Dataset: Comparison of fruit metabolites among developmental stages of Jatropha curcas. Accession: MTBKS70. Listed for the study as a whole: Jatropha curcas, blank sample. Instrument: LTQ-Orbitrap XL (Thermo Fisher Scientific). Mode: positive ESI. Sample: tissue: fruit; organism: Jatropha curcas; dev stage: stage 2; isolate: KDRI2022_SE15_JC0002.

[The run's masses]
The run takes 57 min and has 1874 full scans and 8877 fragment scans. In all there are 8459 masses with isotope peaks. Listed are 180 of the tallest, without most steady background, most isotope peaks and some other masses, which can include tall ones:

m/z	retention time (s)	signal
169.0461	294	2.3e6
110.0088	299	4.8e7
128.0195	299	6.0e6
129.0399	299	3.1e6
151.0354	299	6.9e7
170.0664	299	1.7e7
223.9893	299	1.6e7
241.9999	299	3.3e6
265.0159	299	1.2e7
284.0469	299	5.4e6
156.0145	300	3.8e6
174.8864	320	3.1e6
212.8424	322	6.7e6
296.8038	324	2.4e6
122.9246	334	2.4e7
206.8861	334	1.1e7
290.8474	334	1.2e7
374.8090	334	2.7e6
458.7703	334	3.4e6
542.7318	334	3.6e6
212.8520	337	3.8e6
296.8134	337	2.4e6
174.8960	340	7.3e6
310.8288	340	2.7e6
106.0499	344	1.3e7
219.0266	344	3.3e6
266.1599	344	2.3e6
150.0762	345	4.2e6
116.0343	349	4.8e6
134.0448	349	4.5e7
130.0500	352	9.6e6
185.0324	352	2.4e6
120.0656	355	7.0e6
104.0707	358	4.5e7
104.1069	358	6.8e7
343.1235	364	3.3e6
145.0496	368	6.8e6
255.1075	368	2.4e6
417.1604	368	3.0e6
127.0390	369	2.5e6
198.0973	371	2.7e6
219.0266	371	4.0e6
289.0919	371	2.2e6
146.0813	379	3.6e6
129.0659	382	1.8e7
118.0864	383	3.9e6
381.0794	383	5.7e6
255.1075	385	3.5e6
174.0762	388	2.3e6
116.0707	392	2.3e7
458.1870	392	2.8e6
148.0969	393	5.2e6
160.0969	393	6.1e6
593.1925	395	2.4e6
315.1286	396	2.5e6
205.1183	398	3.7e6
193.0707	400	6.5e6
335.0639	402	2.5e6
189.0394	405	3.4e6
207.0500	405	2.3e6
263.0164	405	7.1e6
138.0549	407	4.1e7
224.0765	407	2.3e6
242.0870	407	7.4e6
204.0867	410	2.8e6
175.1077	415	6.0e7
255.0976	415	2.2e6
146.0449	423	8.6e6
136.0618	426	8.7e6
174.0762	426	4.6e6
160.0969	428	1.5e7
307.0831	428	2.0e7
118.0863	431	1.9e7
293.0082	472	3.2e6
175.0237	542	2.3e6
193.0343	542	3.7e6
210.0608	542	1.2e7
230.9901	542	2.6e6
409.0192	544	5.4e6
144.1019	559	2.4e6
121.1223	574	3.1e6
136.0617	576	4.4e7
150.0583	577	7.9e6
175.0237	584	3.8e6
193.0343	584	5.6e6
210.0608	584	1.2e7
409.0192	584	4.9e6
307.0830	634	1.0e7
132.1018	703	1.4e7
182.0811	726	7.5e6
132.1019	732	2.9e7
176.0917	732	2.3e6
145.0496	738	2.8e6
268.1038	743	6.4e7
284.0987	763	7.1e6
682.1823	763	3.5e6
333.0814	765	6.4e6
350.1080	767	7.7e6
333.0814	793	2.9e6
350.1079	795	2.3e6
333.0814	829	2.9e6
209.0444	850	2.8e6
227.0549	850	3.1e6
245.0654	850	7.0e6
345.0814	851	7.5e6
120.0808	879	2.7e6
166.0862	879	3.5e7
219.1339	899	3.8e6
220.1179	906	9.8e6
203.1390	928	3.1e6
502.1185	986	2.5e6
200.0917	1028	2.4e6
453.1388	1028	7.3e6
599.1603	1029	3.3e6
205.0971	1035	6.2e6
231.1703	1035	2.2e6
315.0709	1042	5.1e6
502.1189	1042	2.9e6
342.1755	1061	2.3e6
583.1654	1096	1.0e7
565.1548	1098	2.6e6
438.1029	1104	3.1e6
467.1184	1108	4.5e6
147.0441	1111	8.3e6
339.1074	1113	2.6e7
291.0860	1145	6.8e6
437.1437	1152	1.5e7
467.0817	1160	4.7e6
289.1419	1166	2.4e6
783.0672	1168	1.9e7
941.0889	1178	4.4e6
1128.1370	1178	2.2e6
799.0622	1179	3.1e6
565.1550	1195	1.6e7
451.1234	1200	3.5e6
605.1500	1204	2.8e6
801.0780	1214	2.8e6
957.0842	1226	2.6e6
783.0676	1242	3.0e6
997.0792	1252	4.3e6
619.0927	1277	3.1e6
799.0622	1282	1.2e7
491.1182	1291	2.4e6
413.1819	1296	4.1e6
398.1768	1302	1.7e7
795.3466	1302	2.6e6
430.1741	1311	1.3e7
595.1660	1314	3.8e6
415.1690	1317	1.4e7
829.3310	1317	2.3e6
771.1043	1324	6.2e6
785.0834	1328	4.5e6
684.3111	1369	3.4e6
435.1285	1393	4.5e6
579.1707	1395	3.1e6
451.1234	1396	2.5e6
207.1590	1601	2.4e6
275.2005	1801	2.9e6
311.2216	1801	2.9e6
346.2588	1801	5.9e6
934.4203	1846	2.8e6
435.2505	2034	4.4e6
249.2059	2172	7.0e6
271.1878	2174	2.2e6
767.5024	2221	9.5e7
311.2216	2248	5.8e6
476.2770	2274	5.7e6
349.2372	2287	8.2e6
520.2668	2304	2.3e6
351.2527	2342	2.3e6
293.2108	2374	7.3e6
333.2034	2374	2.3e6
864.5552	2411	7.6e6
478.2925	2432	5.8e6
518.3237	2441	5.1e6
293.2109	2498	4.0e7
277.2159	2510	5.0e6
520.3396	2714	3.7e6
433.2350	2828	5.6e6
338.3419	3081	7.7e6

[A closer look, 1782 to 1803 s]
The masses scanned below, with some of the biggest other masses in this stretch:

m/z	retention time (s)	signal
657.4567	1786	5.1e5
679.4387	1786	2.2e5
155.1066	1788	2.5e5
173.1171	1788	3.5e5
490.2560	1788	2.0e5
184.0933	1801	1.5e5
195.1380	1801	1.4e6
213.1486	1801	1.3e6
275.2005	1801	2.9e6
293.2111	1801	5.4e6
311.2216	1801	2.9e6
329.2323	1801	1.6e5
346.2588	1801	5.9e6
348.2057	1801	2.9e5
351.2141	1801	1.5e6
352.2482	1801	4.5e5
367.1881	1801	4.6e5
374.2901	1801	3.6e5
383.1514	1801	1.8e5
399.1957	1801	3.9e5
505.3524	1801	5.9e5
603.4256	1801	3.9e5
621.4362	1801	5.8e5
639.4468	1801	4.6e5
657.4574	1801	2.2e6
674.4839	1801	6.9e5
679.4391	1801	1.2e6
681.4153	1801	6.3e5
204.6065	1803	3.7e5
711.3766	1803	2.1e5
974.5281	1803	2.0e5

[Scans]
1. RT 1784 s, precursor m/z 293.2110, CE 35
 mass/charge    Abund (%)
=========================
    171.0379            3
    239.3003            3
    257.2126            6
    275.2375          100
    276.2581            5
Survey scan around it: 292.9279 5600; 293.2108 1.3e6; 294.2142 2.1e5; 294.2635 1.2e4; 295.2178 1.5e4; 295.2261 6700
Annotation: Ion formula probably C18H29O3+. A better scan would help confirm this. Much of the strong signal is not assigned to this ion.

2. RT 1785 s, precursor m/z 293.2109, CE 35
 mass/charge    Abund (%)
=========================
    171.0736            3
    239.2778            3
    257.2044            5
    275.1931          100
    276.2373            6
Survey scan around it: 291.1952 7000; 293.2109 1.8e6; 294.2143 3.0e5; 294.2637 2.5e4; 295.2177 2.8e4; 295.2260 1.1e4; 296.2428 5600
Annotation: Ion formula probably C18H29O3+. A better scan would help confirm this. Much of the strong signal is not assigned to this ion.

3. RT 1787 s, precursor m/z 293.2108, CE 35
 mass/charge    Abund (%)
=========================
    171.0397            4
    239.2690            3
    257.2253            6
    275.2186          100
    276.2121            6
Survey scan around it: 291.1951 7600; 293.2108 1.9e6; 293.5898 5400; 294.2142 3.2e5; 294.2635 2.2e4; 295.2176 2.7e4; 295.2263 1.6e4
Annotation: Ion formula probably C18H29O3+. A better scan would help confirm this. Much of the strong signal is not assigned to this ion.

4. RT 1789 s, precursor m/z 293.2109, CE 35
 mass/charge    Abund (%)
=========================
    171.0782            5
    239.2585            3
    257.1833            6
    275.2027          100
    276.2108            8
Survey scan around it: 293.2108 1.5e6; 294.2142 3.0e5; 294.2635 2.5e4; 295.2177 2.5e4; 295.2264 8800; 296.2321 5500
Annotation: Ion formula probably C18H29O3+. Estimated probability 0.75.
Assigned peaks:
- m/z 275.2027 C18H27O2+ (loss of H2O)
Ranked candidates for C18H28O3 [M+H]+:
- 8-[3-oxo-2-[(E)-pent-2-enyl]cyclopenten-1-yl]octanoic acid, CCC=CCC1=C(CCCCCCCC(=O)O)CCC1=O: 0.10
- other: 0.90

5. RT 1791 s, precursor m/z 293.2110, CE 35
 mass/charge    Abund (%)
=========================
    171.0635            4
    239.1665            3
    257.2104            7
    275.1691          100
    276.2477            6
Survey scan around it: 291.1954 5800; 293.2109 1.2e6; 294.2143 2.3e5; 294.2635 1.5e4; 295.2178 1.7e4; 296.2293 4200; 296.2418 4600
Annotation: Ion formula probably C18H29O3+. A better scan would help confirm this. Much of the strong signal is not assigned to this ion.

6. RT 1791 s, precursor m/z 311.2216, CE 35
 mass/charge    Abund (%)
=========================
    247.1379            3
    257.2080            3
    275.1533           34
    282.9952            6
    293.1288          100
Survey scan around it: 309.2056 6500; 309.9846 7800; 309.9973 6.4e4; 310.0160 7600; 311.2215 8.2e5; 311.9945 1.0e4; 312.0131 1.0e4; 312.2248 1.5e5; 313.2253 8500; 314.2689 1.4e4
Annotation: Ion formula probably C18H31O4+. This ion alone may not settle the call. Much of the strong signal is not assigned to this ion.

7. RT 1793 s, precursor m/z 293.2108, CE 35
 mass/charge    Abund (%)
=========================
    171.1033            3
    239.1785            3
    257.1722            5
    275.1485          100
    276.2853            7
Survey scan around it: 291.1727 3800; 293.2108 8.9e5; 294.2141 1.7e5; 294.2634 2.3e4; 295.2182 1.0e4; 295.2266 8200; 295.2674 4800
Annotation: Ion formula probably C18H29O3+. A better scan would help confirm this. Much of the strong signal is not assigned to this ion.

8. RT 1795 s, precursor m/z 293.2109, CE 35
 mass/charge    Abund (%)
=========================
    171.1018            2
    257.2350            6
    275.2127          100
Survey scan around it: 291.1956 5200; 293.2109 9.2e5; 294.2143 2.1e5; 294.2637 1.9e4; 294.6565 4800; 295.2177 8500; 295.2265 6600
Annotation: Ion formula probably C18H29O3+. A better scan would help confirm this. Much of the strong signal is not assigned to this ion.

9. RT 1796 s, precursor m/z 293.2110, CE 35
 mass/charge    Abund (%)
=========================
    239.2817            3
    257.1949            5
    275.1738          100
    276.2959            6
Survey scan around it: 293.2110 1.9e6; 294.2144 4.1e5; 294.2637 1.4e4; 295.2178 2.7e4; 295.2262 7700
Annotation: The ion is C18H29O3+. A better scan would help confirm this. Much of the strong signal is not assigned to this ion.

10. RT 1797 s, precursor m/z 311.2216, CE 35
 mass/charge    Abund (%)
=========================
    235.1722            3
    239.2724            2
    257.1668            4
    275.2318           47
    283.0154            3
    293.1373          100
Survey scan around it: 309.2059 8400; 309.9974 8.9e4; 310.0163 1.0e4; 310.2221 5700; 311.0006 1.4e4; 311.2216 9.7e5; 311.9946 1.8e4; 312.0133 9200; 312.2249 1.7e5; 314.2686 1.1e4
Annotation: The ion is C18H31O4+. This ion alone may not settle the call. Much of the strong signal is not assigned to this ion.

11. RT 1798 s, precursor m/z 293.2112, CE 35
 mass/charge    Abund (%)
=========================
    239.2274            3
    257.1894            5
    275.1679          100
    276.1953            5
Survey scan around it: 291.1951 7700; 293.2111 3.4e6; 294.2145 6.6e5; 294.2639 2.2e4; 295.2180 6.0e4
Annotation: The ion is C18H29O3+. A better scan would help confirm this. Much of the strong signal is not assigned to this ion.

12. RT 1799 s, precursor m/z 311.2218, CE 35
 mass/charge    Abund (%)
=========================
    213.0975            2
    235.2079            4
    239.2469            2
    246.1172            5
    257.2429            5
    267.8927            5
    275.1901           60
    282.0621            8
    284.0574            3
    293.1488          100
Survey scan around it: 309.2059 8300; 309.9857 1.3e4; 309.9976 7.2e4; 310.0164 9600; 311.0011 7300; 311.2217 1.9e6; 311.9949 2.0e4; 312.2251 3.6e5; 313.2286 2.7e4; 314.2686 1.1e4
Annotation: The ion is C18H31O4+. This ion alone may not settle the call. Much of the strong signal is not assigned to this ion.

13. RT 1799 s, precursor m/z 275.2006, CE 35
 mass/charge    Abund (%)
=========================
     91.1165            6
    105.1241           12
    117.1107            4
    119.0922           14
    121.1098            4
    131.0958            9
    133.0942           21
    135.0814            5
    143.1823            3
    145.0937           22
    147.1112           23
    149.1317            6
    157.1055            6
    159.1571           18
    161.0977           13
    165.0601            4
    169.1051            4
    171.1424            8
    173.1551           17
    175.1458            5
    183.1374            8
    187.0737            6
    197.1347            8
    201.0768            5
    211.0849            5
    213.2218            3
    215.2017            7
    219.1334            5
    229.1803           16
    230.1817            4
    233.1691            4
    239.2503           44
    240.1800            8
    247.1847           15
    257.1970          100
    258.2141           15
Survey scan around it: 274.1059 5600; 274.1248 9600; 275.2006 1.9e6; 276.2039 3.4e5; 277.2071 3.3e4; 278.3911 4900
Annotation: The ion is C18H27O2+. This ion alone may not settle the call. Much of the strong signal is not assigned to this ion.

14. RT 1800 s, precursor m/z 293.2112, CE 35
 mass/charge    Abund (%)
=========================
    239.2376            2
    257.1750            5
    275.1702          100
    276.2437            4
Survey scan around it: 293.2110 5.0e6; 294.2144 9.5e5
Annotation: The ion is C18H29O3+. A better scan would help confirm this. Much of the strong signal is not assigned to this ion.

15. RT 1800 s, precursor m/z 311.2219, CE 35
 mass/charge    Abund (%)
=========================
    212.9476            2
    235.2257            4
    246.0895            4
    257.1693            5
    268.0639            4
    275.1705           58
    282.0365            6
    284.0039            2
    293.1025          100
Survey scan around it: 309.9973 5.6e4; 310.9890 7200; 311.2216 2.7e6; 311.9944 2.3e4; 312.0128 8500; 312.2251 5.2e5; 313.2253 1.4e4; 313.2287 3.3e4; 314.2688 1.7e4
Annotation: The ion is C18H31O4+. This ion alone may not settle the call. Much of the strong signal is not assigned to this ion.

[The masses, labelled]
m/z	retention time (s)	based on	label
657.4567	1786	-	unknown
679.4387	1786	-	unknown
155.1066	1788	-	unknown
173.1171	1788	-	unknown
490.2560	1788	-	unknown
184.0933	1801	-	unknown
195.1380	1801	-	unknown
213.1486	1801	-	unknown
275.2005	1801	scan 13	probably C18H27O2+ (the spectrum may be mixed)
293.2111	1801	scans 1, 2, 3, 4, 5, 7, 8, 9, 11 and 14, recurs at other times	tentatively C18H29O3+ (the spectrum may be mixed) (perhaps background, or a peak's tail)
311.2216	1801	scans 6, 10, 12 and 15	tentatively C18H31O4+ (the spectrum may be mixed)
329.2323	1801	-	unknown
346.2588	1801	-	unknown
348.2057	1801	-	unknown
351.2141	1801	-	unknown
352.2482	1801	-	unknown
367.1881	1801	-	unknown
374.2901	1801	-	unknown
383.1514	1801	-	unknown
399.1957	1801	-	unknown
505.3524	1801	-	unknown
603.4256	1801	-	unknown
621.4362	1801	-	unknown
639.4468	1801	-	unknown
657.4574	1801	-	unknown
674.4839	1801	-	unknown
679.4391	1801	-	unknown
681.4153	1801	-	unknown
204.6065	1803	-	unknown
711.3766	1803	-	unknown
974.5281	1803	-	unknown